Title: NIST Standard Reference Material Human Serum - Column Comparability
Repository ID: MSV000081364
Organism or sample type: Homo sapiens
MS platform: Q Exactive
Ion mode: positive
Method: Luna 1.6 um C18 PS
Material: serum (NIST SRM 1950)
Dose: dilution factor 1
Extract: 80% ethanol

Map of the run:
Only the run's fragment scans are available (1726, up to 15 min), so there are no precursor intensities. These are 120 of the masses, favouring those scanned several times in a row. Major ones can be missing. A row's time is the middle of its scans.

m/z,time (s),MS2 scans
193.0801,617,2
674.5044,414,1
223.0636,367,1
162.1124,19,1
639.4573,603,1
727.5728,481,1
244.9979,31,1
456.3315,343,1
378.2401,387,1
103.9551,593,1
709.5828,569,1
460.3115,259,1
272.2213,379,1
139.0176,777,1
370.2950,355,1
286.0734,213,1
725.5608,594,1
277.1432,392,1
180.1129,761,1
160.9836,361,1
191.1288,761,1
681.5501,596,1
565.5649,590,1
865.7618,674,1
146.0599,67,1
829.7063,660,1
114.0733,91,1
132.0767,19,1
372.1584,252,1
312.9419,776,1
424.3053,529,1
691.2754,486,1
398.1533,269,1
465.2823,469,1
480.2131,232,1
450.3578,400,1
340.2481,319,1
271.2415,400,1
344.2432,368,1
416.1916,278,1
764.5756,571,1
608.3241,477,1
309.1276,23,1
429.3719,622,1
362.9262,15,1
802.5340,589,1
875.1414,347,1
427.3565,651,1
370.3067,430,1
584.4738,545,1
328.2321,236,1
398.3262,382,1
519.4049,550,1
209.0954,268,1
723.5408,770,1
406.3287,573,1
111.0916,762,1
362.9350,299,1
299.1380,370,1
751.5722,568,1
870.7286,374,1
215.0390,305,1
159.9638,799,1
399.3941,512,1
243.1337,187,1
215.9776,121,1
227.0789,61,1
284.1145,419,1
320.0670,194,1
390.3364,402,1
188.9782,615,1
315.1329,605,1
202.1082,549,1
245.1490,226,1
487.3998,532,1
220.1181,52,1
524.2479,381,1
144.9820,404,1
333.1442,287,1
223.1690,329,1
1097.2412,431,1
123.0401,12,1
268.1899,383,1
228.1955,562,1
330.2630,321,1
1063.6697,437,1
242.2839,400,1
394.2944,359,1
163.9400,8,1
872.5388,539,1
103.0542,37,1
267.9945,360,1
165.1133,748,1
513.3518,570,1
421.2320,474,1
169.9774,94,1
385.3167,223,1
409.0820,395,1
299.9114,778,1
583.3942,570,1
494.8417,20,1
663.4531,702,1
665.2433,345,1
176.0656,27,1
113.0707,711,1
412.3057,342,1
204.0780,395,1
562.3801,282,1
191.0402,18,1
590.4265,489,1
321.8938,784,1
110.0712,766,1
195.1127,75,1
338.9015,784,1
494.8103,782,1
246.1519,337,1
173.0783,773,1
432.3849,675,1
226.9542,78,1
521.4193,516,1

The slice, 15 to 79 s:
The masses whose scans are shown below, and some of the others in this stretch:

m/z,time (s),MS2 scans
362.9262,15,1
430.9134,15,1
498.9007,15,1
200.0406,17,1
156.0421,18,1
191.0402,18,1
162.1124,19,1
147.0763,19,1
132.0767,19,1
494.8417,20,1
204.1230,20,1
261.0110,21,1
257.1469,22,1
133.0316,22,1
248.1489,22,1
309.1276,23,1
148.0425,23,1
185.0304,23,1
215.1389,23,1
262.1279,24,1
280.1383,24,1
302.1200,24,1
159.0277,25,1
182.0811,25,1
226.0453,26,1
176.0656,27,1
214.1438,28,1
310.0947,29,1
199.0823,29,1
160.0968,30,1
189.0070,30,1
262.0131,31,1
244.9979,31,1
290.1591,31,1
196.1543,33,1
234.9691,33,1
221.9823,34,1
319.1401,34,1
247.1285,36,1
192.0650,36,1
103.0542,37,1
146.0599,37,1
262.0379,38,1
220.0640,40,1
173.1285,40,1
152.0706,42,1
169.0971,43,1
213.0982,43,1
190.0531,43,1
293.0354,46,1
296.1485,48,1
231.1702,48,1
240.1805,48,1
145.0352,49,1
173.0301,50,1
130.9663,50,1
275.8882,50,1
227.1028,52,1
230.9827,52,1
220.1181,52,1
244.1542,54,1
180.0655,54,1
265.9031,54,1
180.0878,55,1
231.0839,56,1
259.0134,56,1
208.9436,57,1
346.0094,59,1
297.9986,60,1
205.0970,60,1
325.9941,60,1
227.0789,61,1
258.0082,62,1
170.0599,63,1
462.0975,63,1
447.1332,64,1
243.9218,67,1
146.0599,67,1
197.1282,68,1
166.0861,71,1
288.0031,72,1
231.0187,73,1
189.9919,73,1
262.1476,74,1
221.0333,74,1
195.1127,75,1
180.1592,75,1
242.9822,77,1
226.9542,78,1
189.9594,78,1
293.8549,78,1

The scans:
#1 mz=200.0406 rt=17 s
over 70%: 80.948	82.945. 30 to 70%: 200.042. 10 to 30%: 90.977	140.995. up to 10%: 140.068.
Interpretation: Reads as inorganic or metal-containing ion.

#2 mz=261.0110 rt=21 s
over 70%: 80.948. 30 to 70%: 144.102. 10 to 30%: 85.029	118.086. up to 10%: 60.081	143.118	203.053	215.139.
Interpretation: Losses from the precursor: C6H12O6 to 80.948.

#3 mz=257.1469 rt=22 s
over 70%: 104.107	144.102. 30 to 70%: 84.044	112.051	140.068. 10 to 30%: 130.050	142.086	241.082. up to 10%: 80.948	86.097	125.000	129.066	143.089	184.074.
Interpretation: Best ion formula, uncertain: C10H22N2NaO4+. Another ion of the same compound would help confirm this.
Peaks:
m/z 84.044 C4H6NO+
m/z 86.097 C5H12N+
m/z 104.107 C5H14NO+
m/z 129.066 C5H9N2O2+
m/z 130.050 C5H8NO3+
m/z 140.068 C5H11NNaO2+
m/z 142.086 C7H12NO2+
m/z 144.102 C7H14NO2+

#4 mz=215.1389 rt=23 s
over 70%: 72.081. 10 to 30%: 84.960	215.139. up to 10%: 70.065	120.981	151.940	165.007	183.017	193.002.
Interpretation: C10H19N2O3+; most likely C10H18N2O3 as [M+H]+. No structure assigned. This scan alone may not settle the call.
Peaks:
m/z 70.065 C4H8N+
m/z 72.081 C4H10N+
m/z 215.139 C10H19N2O3+ precursor

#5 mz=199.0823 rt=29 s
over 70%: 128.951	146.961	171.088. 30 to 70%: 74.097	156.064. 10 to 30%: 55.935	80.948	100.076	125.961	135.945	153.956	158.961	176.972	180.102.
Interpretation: C7H11N4O3+; most likely C7H10N4O3 as [M+H]+. No structure assigned. Some main peaks are unassigned, so the spectrum may be mixed.

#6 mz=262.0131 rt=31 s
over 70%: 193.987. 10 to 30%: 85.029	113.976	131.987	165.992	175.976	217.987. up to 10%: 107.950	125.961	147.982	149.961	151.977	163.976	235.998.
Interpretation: Reads as inorganic or metal-containing ion.

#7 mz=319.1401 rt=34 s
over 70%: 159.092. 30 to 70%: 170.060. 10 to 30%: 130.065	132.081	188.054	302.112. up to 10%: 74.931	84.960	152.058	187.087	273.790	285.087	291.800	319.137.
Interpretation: [M+H]+ of C15H18N4O4; probably Trp-Asn, NC(=O)CC(NC(=O)C(N)Cc1c[nH]c2ccccc12)C(=O)O or a near isomer.
Peaks:
m/z 130.065 C9H8N+
m/z 132.081 C9H10N+
m/z 159.092 C10H11N2+
m/z 170.060 C11H8NO+
m/z 187.087 C11H11N2O+
m/z 188.054 C5H8N4O4+•
m/z 302.112 C15H16N3O4+ (NH3 lost)
m/z 319.137 C15H19N4O4+ precursor

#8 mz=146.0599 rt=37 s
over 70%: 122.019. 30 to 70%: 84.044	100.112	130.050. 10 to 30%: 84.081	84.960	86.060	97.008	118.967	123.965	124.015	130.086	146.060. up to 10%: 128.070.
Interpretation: Best ion formula, uncertain: C9H8NO+. Some main peaks are unassigned, so the spectrum may be mixed.

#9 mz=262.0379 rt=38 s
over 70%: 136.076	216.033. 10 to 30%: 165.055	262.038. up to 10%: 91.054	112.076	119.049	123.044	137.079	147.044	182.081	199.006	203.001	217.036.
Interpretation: Likely tyrosine O-sulfate, NC(Cc1ccc(OS(=O)(=O)O)cc1)C(=O)O (C9H11NO6S, [M+H]+).
Structure candidates for C9H11NO6S [M+H]+, most likely first:
77% tyrosine O-sulfate, NC(Cc1ccc(OS(=O)(=O)O)cc1)C(=O)O
23% other
Peaks:
m/z 91.054 C7H7+ benzyl/tropylium
m/z 119.049 C8H7O+
m/z 123.044 C7H7O2+
m/z 136.076 C8H10NO+ tyrosine immonium
m/z 165.055 C9H9O3+ (H3NO3S lost)
m/z 182.081 C9H12NO3+ (SO3 lost)
m/z 216.033 C8H10NO4S+ (CH2O2 lost)
m/z 262.038 C9H12NO6S+ precursor

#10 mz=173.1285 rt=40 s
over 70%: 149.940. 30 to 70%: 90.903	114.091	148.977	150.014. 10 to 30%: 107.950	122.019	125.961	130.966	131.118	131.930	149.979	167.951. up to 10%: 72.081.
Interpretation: C8H17N2O2+; most likely C8H16N2O2 as [M+H]+. No structure assigned. Some main peaks are unassigned, so the spectrum may be mixed.

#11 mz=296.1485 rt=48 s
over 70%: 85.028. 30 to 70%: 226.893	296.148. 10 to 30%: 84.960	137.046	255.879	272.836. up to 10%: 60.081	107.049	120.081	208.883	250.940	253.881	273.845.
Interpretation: Best ion formula, uncertain: C15H22NO5+.
Peaks:
m/z 60.081 C3H10N+
m/z 85.028 C4H5O2+
m/z 107.049 C7H7O+
m/z 120.081 C8H10N+
m/z 296.148 C15H22NO5+ precursor

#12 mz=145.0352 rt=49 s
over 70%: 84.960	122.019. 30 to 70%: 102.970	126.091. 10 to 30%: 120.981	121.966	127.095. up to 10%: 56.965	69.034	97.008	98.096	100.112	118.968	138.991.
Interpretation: Unassigned.

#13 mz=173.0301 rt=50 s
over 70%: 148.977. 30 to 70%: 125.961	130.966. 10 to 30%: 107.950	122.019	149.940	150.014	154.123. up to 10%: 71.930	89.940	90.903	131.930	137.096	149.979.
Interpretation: Reads as inorganic or metal-containing ion.

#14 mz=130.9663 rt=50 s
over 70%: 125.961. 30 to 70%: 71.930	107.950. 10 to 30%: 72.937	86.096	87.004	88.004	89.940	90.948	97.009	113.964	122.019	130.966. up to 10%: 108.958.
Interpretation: Reads as inorganic or metal-containing ion.

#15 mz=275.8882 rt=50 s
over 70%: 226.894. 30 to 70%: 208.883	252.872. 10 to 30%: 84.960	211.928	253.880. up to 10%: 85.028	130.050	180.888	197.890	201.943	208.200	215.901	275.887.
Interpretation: Reads as inorganic or metal-containing ion.

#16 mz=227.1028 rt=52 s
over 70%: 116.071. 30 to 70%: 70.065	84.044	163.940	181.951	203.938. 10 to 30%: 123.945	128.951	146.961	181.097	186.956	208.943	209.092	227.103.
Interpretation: Tentatively PyroGlu-Pro, O=C1CCC(C(=O)N2CCCC2C(=O)O)N1 or a related isomer (C10H14N2O4, [M+H]+). Some main peaks are unassigned, so the spectrum may be mixed.

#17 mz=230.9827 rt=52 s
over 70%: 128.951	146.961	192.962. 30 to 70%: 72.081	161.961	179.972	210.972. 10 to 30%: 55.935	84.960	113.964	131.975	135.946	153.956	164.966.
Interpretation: Reads as inorganic or metal-containing ion.

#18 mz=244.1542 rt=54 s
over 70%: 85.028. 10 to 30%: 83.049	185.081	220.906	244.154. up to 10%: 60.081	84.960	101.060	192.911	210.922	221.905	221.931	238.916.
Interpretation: Best ion formula, uncertain: C12H22NO4+. The call may need more than this one scan.
Peaks:
m/z 83.049 C5H7O+
m/z 85.028 C4H5O2+
m/z 185.081 C9H13O4+ (C3H9N lost)
m/z 244.154 C12H22NO4+ precursor

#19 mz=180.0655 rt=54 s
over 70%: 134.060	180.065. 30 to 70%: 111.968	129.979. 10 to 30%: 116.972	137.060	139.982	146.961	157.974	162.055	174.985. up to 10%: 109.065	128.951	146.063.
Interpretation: Composition C9H10NO3+; not identified further.

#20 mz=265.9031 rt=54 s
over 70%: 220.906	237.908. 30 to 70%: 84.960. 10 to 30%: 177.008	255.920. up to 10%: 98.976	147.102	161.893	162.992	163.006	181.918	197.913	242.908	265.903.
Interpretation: Reads as inorganic or metal-containing ion.

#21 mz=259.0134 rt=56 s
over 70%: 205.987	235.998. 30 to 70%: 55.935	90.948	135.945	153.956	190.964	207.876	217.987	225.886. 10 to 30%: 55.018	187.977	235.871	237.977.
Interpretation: Reads as inorganic or metal-containing ion.

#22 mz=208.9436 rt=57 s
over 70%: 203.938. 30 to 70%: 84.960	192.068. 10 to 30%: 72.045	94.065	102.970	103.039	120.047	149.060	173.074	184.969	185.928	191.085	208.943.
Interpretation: Reads as inorganic or metal-containing ion. This scan alone may not settle the call.

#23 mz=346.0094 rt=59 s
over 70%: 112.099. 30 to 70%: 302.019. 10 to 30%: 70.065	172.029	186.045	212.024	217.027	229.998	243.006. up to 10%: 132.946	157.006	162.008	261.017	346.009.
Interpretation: Losses from the precursor: CO2 to 302.019. By mass alone: 70.065 C4H8N+.

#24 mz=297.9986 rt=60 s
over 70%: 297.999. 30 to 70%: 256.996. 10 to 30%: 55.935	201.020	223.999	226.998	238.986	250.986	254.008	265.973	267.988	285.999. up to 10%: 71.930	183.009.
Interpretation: Reads as iron adduct ion (FeC8H10N4O5+).

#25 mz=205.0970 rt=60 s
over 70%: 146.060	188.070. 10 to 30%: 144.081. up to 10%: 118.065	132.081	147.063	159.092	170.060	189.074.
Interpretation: Neutral formula C11H12N2O2 ([M+H]+); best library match Tryptophan, SMILES NC(Cc1c[nH]c2ccccc12)C(=O)O. The isomer O=C(O)CNCc1c[nH]c2ccccc12 fits about as well.
Peaks:
m/z 118.065 C8H8N+ (C3H5NO2 lost)
m/z 132.081 C9H10N+ (C2H3NO2 lost)
m/z 144.081 C10H10N+ (CH3NO2 lost)
m/z 146.060 C9H8NO+ (C2H5NO lost)
m/z 159.092 C10H11N2+ (CH2O2 lost)
m/z 170.060 C11H8NO+ (H2O + NH3 lost)
m/z 188.070 C11H10NO2+ (NH3 lost)

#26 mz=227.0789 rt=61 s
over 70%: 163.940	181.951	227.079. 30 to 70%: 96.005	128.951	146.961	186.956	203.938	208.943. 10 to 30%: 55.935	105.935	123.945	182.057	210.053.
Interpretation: Comes out with scan 25, and the two masses fit one molecule, C11H12N2O2, as [M+H]+ there and [M+Na]+ here. The ion is then C11H12N2NaO2+.

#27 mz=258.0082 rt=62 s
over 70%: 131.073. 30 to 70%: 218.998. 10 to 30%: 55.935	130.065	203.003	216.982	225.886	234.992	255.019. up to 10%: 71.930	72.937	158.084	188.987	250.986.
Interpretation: Formula candidates: C11H10Cl2NO2+ 0.90. If C11H10Cl2NO2+: fragment formulas: 218.998 C9H9Cl2O2+, 216.982 C9H7Cl2O2+, 203.003 C9H9Cl2O+, 188.987 C8H7Cl2O+, 130.065 C9H8N+.

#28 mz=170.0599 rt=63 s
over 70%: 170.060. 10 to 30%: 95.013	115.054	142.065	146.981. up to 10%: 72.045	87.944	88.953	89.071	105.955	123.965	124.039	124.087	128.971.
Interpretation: Composition C11H8NO+; not identified further. This scan alone may not settle the call.

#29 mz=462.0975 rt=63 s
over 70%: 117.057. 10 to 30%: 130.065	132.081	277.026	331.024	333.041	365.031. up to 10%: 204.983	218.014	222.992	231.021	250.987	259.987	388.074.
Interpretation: By mass alone: 132.081 C9H10N+, 130.065 C9H8N+. Possible markers: 130.065 (indole methylene).

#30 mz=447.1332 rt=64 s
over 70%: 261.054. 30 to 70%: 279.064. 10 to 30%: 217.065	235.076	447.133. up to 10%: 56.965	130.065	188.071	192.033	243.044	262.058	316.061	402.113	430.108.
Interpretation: Formula candidates: C20H23N4O6S+ 0.70. If right, neutral C20H22N4O6S, [M+H]+. If C20H23N4O6S+: assigned product ions: 430.108 C20H20N3O6S+, 402.113 C19H20N3O5S+, 316.061 C19H10NO4+, 188.071 C11H10NO2+, 130.065 C9H8N+.

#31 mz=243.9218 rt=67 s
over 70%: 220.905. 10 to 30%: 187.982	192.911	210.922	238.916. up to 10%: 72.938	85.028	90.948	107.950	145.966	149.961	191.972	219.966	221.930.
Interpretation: Reads as inorganic or metal-containing ion.

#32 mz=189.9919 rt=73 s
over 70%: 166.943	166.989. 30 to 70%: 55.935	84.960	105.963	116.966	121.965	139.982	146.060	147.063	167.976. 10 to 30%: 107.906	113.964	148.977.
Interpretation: Reads as inorganic or metal-containing ion.

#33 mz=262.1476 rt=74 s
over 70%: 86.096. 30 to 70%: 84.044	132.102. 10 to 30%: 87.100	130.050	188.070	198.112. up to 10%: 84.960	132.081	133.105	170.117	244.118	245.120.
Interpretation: C11H21N2O5+; most likely C11H20N2O5 as [M+H]+. No structure assigned. The selected precursor is its M+1 isotope peak.

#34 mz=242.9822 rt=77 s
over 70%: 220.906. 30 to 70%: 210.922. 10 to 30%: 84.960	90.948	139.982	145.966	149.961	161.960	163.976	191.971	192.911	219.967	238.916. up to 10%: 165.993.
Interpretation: Reads as inorganic or metal-containing ion.

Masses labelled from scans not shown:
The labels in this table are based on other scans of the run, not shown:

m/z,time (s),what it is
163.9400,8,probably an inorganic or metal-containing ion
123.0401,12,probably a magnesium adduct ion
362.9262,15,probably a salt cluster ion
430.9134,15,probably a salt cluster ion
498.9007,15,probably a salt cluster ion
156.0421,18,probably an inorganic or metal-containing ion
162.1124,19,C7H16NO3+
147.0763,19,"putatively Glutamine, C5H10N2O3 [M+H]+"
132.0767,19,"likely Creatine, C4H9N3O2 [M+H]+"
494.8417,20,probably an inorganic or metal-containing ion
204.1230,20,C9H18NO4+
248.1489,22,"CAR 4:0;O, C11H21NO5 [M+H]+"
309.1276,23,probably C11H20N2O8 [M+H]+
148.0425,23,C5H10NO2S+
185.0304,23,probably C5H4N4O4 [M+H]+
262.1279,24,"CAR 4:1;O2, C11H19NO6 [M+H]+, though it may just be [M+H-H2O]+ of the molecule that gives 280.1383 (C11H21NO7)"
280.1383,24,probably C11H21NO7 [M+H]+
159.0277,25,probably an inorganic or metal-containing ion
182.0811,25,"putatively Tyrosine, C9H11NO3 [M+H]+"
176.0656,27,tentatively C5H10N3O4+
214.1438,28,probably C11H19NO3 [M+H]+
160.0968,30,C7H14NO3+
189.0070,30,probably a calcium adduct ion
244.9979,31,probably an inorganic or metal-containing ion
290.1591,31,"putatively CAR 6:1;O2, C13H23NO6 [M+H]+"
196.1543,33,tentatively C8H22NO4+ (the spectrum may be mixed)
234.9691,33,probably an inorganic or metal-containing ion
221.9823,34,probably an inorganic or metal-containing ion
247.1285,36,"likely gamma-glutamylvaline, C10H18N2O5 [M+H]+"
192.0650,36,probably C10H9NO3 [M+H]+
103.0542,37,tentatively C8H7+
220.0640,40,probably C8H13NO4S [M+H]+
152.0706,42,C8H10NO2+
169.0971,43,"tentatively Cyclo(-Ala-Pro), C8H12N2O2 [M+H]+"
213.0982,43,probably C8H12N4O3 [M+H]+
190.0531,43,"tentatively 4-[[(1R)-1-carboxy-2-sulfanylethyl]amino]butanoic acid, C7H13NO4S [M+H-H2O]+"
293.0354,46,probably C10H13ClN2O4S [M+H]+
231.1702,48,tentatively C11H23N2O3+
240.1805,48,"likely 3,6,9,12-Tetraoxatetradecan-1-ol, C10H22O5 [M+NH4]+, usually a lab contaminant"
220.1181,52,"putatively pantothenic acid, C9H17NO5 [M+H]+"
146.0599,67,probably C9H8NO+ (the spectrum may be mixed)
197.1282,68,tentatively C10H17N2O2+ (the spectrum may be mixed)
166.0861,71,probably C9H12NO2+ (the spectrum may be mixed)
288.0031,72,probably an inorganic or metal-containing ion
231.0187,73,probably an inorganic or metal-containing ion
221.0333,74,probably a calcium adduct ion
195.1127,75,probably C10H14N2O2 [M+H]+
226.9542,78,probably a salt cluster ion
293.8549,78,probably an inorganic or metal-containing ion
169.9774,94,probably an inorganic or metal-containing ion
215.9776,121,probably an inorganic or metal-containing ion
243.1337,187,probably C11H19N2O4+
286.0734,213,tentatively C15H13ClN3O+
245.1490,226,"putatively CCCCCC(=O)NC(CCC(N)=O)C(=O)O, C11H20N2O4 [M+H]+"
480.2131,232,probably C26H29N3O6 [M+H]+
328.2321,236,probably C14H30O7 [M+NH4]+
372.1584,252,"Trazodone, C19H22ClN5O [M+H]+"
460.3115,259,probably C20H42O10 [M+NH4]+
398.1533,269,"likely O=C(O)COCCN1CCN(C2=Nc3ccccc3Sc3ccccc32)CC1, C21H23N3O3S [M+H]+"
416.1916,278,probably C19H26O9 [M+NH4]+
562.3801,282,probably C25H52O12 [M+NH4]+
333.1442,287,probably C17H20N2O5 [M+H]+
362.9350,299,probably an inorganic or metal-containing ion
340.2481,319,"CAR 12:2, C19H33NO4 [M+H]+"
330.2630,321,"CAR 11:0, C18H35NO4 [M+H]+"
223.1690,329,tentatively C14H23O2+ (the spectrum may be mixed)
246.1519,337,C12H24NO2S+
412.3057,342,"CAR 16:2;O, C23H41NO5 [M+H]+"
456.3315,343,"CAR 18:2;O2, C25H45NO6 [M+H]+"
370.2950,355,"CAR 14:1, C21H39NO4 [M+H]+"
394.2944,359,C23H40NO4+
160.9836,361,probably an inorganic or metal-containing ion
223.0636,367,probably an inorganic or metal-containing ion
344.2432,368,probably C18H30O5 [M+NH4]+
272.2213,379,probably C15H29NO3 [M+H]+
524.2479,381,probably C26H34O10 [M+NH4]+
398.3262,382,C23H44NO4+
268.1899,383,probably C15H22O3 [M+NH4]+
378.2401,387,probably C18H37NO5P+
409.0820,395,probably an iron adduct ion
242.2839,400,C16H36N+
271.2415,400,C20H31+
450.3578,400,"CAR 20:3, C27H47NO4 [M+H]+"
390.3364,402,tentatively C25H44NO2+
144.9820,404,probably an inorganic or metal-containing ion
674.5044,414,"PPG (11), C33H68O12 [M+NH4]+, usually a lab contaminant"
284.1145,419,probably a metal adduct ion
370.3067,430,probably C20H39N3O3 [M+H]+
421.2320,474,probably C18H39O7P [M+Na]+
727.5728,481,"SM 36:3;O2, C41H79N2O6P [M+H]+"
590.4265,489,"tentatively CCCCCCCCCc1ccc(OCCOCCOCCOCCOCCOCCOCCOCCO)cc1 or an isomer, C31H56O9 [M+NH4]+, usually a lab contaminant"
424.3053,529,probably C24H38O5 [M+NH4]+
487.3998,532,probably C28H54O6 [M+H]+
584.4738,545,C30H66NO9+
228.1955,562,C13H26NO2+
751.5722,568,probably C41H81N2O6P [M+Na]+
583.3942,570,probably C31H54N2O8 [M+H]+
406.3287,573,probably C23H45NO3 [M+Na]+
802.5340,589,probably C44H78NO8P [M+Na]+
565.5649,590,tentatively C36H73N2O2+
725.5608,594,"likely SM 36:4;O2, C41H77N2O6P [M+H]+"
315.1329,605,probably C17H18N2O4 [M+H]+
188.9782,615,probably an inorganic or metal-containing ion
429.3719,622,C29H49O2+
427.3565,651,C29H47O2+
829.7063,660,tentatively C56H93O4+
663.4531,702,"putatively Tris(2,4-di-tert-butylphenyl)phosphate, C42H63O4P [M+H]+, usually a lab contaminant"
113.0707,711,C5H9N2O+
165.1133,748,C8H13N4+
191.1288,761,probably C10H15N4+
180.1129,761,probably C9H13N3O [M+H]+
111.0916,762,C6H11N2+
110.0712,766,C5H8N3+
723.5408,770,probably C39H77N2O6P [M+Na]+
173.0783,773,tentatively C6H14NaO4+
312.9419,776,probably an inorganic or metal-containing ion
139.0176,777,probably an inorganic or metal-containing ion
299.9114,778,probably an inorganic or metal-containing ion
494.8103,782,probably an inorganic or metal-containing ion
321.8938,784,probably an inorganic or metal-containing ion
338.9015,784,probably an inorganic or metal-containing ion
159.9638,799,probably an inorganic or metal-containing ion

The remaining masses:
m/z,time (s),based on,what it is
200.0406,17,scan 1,probably an inorganic or metal-containing ion
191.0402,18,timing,probably [M+2Na-H]+ of the molecule that gives 147.0763 (putatively Glutamine)
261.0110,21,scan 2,unlabelled
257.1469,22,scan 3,tentatively C10H22N2NaO4+
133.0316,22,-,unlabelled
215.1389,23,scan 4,probably C10H18N2O3 [M+H]+
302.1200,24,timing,probably [M+Na]+ of the molecule that gives 280.1383 (C11H21NO7)
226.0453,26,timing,probably [M+2Na-H]+ of the molecule that gives 182.0811 (putatively Tyrosine)
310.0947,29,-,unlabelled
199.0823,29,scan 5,probably C7H10N4O3 [M+H]+ (the spectrum may be mixed)
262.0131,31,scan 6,probably an inorganic or metal-containing ion
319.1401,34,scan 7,"likely Trp-Asn or an isomer, C15H18N4O4 [M+H]+"
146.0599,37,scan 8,tentatively C9H8NO+ (the spectrum may be mixed)
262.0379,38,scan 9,"likely tyrosine O-sulfate, C9H11NO6S [M+H]+"
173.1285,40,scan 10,probably C8H16N2O2 [M+H]+ (the spectrum may be mixed)
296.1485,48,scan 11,tentatively C15H22NO5+
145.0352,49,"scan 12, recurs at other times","unlabelled (perhaps background, or a peak's tail)"
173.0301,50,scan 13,probably an inorganic or metal-containing ion
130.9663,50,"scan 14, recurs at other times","probably an inorganic or metal-containing ion (perhaps background, or a peak's tail)"
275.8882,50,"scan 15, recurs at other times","probably an inorganic or metal-containing ion (perhaps background, or a peak's tail)"
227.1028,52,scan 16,"tentatively PyroGlu-Pro or an isomer, C10H14N2O4 [M+H]+ (the spectrum may be mixed)"
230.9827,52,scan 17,probably an inorganic or metal-containing ion
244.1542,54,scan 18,tentatively C12H22NO4+
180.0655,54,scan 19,probably C9H10NO3+
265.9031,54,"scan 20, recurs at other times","probably an inorganic or metal-containing ion (perhaps background, or a peak's tail)"
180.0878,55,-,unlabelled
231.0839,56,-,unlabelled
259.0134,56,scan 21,probably an inorganic or metal-containing ion
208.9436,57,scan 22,probably an inorganic or metal-containing ion
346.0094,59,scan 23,unlabelled
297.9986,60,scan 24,probably an iron adduct ion
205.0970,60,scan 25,"putatively Tryptophan or an isomer, C11H12N2O2 [M+H]+"
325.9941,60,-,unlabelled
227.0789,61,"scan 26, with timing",probably [M+Na]+ of the molecule that gives 205.0970 (putatively Tryptophan or an isomer)
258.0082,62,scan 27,unlabelled
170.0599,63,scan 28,probably C11H8NO+
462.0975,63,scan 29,unlabelled
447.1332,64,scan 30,unlabelled
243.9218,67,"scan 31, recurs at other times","probably an inorganic or metal-containing ion (perhaps background, or a peak's tail)"
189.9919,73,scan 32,probably an inorganic or metal-containing ion
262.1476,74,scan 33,perhaps an isotope peak of C11H21N2O5+
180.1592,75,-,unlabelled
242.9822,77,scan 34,probably an inorganic or metal-containing ion
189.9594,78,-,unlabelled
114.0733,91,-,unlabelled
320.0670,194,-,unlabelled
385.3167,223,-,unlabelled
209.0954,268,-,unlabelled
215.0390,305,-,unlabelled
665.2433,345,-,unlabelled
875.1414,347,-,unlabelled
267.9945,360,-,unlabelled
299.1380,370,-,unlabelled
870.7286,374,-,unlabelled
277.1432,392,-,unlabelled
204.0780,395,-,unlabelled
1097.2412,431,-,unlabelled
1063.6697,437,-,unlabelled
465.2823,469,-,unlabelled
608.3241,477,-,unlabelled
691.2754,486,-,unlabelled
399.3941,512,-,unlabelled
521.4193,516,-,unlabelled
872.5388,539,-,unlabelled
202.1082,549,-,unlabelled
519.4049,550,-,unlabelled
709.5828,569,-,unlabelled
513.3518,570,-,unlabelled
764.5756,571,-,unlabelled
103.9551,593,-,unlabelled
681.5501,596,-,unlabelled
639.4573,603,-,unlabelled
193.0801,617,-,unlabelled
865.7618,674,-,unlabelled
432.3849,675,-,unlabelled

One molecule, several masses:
- At 19 s, 2 masses probably come from one molecule, putatively Glutamine (C5H10N2O3): 147.0763 [M+H]+ and 191.0402 [M+2Na-H]+.
- At 24 s, 2 masses probably come from one molecule, C11H21NO7: 280.1383 [M+H]+ and 302.1200 [M+Na]+.
- At 25 s, 2 masses probably come from one molecule, putatively Tyrosine (C9H11NO3): 182.0811 [M+H]+ and 226.0453 [M+2Na-H]+.
- At 60 s, 2 masses probably come from one molecule, putatively Tryptophan or an isomer (C11H12N2O2): 205.0970 [M+H]+ and 227.0789 [M+Na]+.